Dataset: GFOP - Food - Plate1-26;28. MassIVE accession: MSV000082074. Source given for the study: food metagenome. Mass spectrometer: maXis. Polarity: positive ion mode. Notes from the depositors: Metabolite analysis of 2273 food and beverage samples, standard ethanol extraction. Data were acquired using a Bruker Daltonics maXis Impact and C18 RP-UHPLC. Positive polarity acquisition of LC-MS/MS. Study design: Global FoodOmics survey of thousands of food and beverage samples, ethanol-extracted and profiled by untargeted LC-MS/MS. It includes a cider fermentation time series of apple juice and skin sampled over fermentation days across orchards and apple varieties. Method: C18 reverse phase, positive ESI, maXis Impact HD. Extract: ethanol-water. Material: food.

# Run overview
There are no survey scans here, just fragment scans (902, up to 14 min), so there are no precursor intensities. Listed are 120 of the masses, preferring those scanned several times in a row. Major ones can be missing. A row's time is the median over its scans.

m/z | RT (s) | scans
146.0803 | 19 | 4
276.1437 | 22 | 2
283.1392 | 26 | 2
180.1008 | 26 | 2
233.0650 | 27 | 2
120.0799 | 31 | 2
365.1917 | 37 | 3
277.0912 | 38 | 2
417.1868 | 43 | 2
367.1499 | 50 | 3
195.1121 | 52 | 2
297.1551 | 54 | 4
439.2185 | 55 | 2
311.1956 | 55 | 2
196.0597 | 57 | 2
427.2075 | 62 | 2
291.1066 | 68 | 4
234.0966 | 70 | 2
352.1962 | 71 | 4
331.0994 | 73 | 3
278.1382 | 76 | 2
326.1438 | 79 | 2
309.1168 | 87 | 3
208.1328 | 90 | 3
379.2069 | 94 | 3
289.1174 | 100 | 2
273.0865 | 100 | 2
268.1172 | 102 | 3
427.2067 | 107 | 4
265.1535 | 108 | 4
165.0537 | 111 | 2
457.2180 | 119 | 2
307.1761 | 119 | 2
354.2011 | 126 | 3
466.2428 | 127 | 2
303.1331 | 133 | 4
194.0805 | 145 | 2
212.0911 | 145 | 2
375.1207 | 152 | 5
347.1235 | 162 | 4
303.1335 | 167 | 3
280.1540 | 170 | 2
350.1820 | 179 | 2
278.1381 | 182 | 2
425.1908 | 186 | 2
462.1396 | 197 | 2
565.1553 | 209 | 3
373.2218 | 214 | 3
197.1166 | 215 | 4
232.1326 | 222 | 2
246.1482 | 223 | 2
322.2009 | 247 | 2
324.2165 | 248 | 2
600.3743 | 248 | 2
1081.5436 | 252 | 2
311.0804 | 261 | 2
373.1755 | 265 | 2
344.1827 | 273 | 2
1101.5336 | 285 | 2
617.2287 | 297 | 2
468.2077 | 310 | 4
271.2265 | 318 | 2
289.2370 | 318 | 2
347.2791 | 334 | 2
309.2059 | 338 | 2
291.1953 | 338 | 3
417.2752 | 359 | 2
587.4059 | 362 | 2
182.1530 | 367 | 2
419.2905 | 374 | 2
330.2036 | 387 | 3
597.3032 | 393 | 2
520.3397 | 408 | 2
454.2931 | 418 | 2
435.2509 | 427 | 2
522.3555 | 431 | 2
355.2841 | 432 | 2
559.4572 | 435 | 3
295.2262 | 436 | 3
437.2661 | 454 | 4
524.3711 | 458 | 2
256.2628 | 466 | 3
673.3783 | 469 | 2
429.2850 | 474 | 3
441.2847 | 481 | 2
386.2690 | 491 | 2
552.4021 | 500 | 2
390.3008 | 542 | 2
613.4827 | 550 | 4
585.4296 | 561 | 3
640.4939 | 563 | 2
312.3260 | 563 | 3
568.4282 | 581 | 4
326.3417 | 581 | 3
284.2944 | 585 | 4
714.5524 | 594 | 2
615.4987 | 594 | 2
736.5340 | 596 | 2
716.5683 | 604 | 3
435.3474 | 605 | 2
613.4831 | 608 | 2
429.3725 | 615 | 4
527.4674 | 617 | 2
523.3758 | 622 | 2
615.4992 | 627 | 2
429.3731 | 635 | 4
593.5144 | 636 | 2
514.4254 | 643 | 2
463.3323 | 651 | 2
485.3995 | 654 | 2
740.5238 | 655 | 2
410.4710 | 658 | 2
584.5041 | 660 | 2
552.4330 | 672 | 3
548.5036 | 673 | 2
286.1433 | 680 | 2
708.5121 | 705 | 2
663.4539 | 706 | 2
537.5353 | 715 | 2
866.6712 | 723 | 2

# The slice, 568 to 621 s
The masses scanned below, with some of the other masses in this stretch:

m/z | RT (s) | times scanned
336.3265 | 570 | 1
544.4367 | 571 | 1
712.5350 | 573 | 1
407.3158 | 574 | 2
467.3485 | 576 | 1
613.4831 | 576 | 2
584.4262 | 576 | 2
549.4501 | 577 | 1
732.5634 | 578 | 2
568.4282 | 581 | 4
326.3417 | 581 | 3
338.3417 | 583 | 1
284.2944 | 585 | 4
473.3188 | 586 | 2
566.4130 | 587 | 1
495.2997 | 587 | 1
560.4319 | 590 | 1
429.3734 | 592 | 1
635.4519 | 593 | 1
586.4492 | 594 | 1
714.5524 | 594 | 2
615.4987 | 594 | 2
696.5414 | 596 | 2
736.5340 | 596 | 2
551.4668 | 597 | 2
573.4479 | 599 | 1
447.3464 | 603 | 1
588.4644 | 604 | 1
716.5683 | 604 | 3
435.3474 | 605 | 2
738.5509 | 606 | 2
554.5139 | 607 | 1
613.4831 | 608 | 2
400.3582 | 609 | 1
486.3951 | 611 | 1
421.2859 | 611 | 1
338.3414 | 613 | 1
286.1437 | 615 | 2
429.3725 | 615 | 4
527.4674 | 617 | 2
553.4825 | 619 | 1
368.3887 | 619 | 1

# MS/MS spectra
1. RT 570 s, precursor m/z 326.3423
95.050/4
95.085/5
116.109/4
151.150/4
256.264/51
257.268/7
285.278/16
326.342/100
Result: Best ion formula, uncertain: C21H44NO+. This scan alone may not settle the call.

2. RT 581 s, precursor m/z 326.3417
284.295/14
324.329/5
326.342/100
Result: Ion formula C21H44NO+; adduct and structure open. This scan alone may not settle the call.

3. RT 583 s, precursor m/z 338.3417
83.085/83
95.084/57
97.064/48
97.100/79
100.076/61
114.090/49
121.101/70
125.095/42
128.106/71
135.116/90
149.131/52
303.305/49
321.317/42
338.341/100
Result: Ion C22H44NO+, likely [M+H]+ of C22H43NO; structure open. Confidence 0.96. Class: Fatty Acyls.
Peak assignments:
- 83.085: C6H11+
- 95.084: C7H11+
- 97.064: C6H9O+
- 97.100: C7H13+
- 100.076: C5H10NO+
- 114.090: C6H12NO+
- 121.101: C9H13+
- 125.095: C8H13O+
- 128.106: C7H14NO+
- 135.116: C10H15+
- 149.131: C11H17+
- 338.341: precursor

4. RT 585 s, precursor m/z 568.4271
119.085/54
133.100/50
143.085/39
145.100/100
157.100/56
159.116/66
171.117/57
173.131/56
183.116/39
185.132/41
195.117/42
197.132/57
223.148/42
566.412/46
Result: Small ions: 173.131 C13H17+, 171.117 C13H15+, 159.116 C12H15+, 157.100 C12H13+, 145.100 C11H13+, 143.085 C11H11+, 119.085 C9H11+.

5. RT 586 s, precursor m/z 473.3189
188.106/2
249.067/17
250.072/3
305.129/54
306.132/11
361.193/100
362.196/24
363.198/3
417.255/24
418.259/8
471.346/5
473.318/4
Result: Ion C29H46O3P+, likely [M+H]+ of C29H45O3P; structure open.

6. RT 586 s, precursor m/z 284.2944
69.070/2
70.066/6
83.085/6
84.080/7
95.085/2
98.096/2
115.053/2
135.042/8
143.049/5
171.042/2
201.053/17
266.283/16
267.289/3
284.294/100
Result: Ion C18H38NO+, likely [M+H]+ of C18H37NO; structure open. Confidence 0.85.
Peak assignments:
- 69.070: C5H9+
- 70.066: C4H8N+
- 83.085: C6H11+
- 84.080: C5H10N+
- 95.085: C7H11+
- 98.096: C6H12N+
- 266.283: C18H36N+
- 284.294: precursor

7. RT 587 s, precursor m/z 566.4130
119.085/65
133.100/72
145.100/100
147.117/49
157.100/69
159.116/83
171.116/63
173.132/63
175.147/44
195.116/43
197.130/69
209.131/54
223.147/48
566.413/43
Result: Small ions: 173.132 C13H17+, 171.116 C13H15+, 159.116 C12H15+, 157.100 C12H13+, 147.117 C11H15+, 145.100 C11H13+, 119.085 C9H11+.

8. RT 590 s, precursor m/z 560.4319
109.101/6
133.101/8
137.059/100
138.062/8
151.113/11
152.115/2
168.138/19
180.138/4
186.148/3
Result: Small ions: 168.138 C10H18NO+, 133.101 C10H13+, 109.101 C8H13+.

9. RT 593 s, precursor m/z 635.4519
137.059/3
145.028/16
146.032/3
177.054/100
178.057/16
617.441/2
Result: Tentatively COc1cc(C=CC(=O)OCCCCCCCCCCCCCCCCCCCCCCCC(=O)OCC(O)CO)ccc1O or a related isomer (C37H62O8, [M+H]+). Confidence 0.52. Class: Cinnamic acids and derivatives.
Peak assignments:
- 145.028: C9H5O2+
- 177.054: C10H9O3+
Ranked candidates for C37H62O8 [M+H]+:
- COc1cc(C=CC(=O)OCCCCCCCCCCCCCCCCCCCCCCCC(=O)OCC(O)CO)ccc1O 0.24
- COc1cc(C=CC(=O)OCC(O)COC(=O)CCCCCCCCCCCCCCCCCCCCCCCO)ccc1O (in silico) 0.03
- something else 0.73

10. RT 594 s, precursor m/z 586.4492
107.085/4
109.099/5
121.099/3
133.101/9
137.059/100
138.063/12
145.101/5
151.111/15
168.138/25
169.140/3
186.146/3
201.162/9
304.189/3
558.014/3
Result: Best ion formula, uncertain: C36H60NO5+. This scan alone may not settle the call. Confidence 0.64.
Peak assignments:
- 107.085: C8H11+
- 133.101: C10H13+
- 137.059: C8H9O2+
- 145.101: C11H13+
- 151.111: C10H15O+
- 168.138: C10H18NO+
- 201.162: C15H21+

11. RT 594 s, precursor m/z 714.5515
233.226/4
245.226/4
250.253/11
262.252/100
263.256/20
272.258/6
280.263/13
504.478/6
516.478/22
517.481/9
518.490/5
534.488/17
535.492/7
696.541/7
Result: Tentatively the lipid HexCer 34:2;O3 (C40H75NO9, [M+H]+). Confidence 0.53.
Peak assignments:
- 250.253: C17H32N+
- 262.252: C18H32N+
- 272.258: C16H34NO2+
- 280.263: C18H34NO+
- 518.490: C34H64NO2+

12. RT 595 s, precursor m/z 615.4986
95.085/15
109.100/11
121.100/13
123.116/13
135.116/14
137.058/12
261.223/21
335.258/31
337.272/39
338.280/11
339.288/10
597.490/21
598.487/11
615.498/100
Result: Best ion formula, uncertain: C39H67O5+.

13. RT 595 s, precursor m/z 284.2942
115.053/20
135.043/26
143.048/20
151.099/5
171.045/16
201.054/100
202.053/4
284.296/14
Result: Ion formula C18H38NO+; adduct and structure open. This scan alone may not settle the call. Some main peaks are unassigned, so the spectrum may be mixed.

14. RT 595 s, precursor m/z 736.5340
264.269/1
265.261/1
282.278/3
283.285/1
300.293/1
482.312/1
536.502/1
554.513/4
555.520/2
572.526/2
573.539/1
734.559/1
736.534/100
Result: Elutes with scan 11, and together they fit one molecule, C40H75NO9, as [M+H]+ there and [M+Na]+ here. Going by this scan only: Best ion formula, uncertain: C42H74NO9+. This scan alone may not settle the call. Confidence 0.70.
Peak assignments:
- 282.278: C18H36NO+
- 536.502: C34H66NO3+
- 554.513: C34H68NO4+
- 736.534: precursor

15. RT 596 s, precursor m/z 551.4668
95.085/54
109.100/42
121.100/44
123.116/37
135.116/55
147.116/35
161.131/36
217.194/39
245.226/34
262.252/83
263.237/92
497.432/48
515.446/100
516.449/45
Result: Best ion formula, uncertain: C34H63O5+. Confidence 0.80.
Peak assignments:
- 95.085: C7H11+
- 109.100: C8H13+
- 121.100: C9H13+
- 123.116: C9H15+
- 135.116: C10H15+
- 147.116: C11H15+
- 161.131: C12H17+
- 217.194: C16H25+
- 497.432: C34H57O2+

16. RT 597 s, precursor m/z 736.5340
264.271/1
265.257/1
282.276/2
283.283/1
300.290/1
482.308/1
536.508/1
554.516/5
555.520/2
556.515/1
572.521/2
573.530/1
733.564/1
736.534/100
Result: Elutes with scan 11, and together they fit one molecule, C40H75NO9, as [M+H]+ there and [M+Na]+ here. Going by this scan only: Best ion formula, uncertain: C42H74NO9+. This scan alone may not settle the call.

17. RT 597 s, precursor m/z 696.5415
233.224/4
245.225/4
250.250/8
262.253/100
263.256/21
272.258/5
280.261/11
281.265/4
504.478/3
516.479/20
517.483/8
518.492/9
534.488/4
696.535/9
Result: Comes out with scan 11, and together they fit one molecule, C40H75NO9, as [M+H]+ there and [M+H-H2O]+ here. The ion is then C40H74NO8+.

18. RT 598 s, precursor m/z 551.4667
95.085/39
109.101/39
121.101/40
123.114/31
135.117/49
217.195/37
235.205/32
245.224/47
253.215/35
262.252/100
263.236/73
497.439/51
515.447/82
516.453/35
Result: Best ion formula, uncertain: C34H63O5+. Confidence 0.80.
Peak assignments:
- 95.085: C7H11+
- 109.101: C8H13+
- 121.101: C9H13+
- 135.117: C10H15+
- 235.205: C16H27O+
- 245.224: C18H29+
- 253.215: C16H29O2+
- 263.236: C18H31O+

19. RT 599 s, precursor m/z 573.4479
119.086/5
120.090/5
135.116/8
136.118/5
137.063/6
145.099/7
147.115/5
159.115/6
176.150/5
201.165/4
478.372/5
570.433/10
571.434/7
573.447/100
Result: Best ion formula, uncertain: C34H62NaO5+. This ion alone may not settle the call.

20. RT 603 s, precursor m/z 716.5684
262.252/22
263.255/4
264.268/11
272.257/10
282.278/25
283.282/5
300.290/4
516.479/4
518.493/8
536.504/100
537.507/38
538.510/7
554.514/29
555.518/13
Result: Ion formula C40H78NO9+; adduct and structure open.

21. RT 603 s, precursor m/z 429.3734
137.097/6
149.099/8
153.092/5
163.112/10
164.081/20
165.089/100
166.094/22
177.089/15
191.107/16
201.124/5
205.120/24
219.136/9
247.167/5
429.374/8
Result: Ion formula C29H49O2+; adduct and structure open. This scan alone may not settle the call. Some main peaks are unassigned, so the spectrum may be mixed.

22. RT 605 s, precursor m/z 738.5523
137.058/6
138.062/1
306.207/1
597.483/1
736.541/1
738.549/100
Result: Probably HexCer 34:1;O3, C40H77NO9, as [M+Na]+. This ion alone may not settle the call. Confidence 0.85.
Peak assignments:
- 137.058: C8H9O2+
- 738.549: precursor

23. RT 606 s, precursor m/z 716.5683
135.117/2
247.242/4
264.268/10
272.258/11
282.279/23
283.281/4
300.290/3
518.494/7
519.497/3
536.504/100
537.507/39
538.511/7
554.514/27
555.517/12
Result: Elutes with scan 22, and together they fit one molecule, C40H77NO9, as [M+Na]+ there and [M+H]+ here. That would make the ion C40H78NO9+.

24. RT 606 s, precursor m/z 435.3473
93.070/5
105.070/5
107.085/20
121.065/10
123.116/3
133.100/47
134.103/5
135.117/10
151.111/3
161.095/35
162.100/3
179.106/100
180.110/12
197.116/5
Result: Tentatively 3-O-palmitoylloliolide, CCCCCCCCCCCCCCCC(=O)OC1CC(C)(C)C2=CC(=O)OC2(C)C1 or a related isomer (C27H46O4, [M+H]+). Confidence 0.52.
Peak assignments:
- 93.070: C7H9+
- 105.070: C8H9+
- 107.085: C8H11+
- 121.065: C8H9O+
- 133.100: C10H13+
- 135.117: C10H15+
- 161.095: C11H13O+
- 179.106: C11H15O2+
- 197.116: C11H17O3+

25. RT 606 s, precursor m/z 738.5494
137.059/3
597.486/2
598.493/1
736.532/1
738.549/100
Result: Tentatively the lipid HexCer 34:1;O3 (C40H77NO9, [M+Na]+). This ion alone may not settle the call. Confidence 0.61.
Peak assignments:
- 137.059: C8H9O2+
- 597.486: C39H65O4+
- 598.493: C39H66O4+•
- 738.549: precursor

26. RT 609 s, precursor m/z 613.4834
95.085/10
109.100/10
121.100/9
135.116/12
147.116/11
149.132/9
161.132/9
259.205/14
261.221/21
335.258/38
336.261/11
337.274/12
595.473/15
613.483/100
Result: Ion formula C39H65O5+; adduct and structure open. Confidence 1.00. Class: Glycerolipids.
Peak assignments:
- 95.085: C7H11+
- 109.100: C8H13+
- 121.100: C9H13+
- 135.116: C10H15+
- 147.116: C11H15+
- 149.132: C11H17+
- 161.132: C12H17+
- 259.205: C18H27O+
- 613.483: precursor

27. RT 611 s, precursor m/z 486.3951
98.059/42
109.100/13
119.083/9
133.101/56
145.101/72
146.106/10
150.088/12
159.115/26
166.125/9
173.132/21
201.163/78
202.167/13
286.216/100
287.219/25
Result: Ion formula C31H52NO3+; adduct and structure open. Confidence 0.97.
Peak assignments:
- 98.059: C5H8NO+
- 109.100: C8H13+
- 133.101: C10H13+
- 145.101: C11H13+
- 173.132: C13H17+
- 201.163: C15H21+
- 286.216: C19H28NO+

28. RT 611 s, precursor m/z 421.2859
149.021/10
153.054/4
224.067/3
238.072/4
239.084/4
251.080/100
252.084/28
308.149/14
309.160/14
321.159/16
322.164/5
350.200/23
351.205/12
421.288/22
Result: Formula candidates: C27H37N2O2+, score 0.12.

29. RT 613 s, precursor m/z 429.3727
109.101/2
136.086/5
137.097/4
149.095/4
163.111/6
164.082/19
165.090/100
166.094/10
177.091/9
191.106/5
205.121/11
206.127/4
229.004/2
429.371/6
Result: Ion C29H49O2+, likely [M+H]+ of C29H48O2; structure open. Confidence 0.80. Class: Prenol lipids.
Peak assignments:
- 163.111: C11H15O+
- 164.082: C10H12O2+•
- 165.090: C10H13O2+
- 177.091: C11H13O2+
- 191.106: C12H15O2+
- 205.121: C13H17O2+
- 429.371: precursor
Ranked candidates for C29H48O2 [M+H]+:
- Cc1c(C)c2c(c(C)c1O)CCC(C)(C=CCC(C)CCCC(C)CCCC(C)C)O2 0.19
- Cc1c(C)c2c(c(C)c1O)CCC(C)(CCCC(C)CCCC(C)CCC1CC1C)O2 0.05
- C=C(C)C(CCC(C)CCCC(C)C)CCC1(C)CCc2c(C)c(O)c(C)c(C)c2O1 0.04
- CCCCCCCCCCCCCC=CCC1(C)CCc2c(C)c(O)c(C)c(C)c2O1 0.03
- something else 0.69

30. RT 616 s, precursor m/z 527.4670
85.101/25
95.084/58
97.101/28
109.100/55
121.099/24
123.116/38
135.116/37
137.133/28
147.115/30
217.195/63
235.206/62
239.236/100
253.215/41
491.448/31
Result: Ion C32H63O5+, likely [M+H]+ of C32H62O5; structure open. Confidence 0.74.
Peak assignments:
- 85.101: C6H13+
- 97.101: C7H13+
- 109.100: C8H13+
- 123.116: C9H15+
- 135.116: C10H15+
- 147.115: C11H15+
- 217.195: C16H25+
- 239.236: C16H31O+
- 253.215: C16H29O2+

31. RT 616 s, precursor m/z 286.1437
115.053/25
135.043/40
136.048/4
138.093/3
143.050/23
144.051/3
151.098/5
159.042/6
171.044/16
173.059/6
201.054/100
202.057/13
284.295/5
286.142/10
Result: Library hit: Piperine; C17H19NO3; [M+H]+; O=C(C=CC=Cc1ccc2c(c1)OCO2)N1CCCCC1. Class: Alkaloids and derivatives.
Peak assignments:
- 115.053: C9H7+
- 135.043: C8H7O2+
- 171.044: C11H7O2+
- 173.059: C11H9O2+
- 201.054: C12H9O3+
- 286.142: precursor

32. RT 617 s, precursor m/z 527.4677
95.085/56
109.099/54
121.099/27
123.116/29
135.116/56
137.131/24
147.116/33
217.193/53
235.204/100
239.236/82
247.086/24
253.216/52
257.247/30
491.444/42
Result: Ion C32H63O5+, likely [M+H]+ of C32H62O5; structure open. Confidence 0.74.
Peak assignments:
- 95.085: C7H11+
- 123.116: C9H15+
- 135.116: C10H15+
- 137.131: C10H17+
- 147.116: C11H15+
- 235.204: C16H27O+
- 239.236: C16H31O+
- 253.216: C16H29O2+
- 491.444: C32H59O3+

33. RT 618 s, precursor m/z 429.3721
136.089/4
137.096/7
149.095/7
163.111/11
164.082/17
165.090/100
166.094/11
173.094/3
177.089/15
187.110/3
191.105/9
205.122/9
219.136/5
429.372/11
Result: Ion C29H49O2+, likely [M+H]+ of C29H48O2; structure open. Confidence 0.73. Class: Prenol lipids.
Peak assignments:
- 137.096: C9H13O+
- 149.095: C10H13O+
- 163.111: C11H15O+
- 164.082: C10H12O2+•
- 165.090: C10H13O2+
- 177.089: C11H13O2+
- 191.105: C12H15O2+
- 205.122: C13H17O2+
- 219.136: C14H19O2+
- 429.372: precursor

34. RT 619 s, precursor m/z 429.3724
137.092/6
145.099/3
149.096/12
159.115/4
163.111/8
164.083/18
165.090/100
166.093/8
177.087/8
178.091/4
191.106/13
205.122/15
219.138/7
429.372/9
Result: Ion C29H49O2+, likely [M+H]+ of C29H48O2; structure open. Confidence 0.73. Class: Prenol lipids.
Peak assignments:
- 149.096: C10H13O+
- 159.115: C12H15+
- 163.111: C11H15O+
- 164.083: C10H12O2+•
- 165.090: C10H13O2+
- 191.106: C12H15O2+
- 205.122: C13H17O2+
- 429.372: precursor

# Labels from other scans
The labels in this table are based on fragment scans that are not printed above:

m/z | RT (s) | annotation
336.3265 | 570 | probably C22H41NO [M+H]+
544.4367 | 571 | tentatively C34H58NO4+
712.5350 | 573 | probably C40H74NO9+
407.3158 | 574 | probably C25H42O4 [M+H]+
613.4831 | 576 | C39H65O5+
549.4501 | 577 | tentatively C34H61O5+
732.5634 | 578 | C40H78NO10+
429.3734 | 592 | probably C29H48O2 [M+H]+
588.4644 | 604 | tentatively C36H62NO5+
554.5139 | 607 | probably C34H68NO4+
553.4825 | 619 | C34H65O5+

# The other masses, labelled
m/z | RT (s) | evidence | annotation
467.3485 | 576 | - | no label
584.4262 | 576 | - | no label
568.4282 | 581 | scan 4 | no label
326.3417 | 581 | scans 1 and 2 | tentatively C21H44NO+
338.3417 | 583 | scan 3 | probably C22H43NO [M+H]+
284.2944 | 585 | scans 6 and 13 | probably C18H37NO [M+H]+
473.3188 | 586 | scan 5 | probably C29H45O3P [M+H]+
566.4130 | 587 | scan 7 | no label
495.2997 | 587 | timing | probably [M+Na]+ of the molecule that gives 473.3188 (C29H45O3P)
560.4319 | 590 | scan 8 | no label
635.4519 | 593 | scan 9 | tentatively COc1cc(C=CC(=O)OCCCCCCCCCCCCCCCCCCCCCCCC(=O)OCC(O)CO)ccc1O or an isomer, C37H62O8 [M+H]+
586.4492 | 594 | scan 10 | tentatively C36H60NO5+
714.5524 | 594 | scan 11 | tentatively HexCer 34:2;O3, C40H75NO9 [M+H]+
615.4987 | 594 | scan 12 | tentatively C39H67O5+
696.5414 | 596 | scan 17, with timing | probably [M+H-H2O]+ of the molecule that gives 714.5524 (tentatively HexCer 34:2;O3)
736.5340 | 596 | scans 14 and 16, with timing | tentatively C42H74NO9+, though it may just be [M+Na]+ of the molecule that gives 714.5524 (tentatively HexCer 34:2;O3)
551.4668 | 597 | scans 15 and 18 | tentatively C34H63O5+
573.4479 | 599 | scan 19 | tentatively C34H62NaO5+
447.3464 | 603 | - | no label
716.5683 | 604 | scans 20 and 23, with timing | probably [M+H]+ of the molecule that gives 738.5509 (likely HexCer 34:1;O3)
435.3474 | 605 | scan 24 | tentatively 3-O-palmitoylloliolide or an isomer, C27H46O4 [M+H]+
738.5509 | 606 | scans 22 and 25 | likely HexCer 34:1;O3, C40H77NO9 [M+Na]+
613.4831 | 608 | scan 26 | C39H65O5+
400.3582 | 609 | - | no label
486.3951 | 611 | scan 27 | C31H52NO3+
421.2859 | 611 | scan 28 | no label
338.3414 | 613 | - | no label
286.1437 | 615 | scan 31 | putatively Piperine, C17H19NO3 [M+H]+
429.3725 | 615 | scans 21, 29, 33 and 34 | probably C29H48O2 [M+H]+
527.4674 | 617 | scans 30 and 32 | probably C32H62O5 [M+H]+
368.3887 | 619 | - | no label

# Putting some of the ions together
- At 586 s, 2 masses probably come from one molecule, C29H45O3P: 473.3188 [M+H]+ and 495.2997 [M+Na]+.
- At 594 s, 2 masses probably come from one molecule, tentatively HexCer 34:2;O3 (C40H75NO9): 714.5524 [M+H]+ and 696.5414 [M+H-H2O]+.
- At 606 s, 2 masses probably come from one molecule, likely HexCer 34:1;O3 (C40H77NO9): 738.5509 [M+Na]+ and 716.5683 [M+H]+.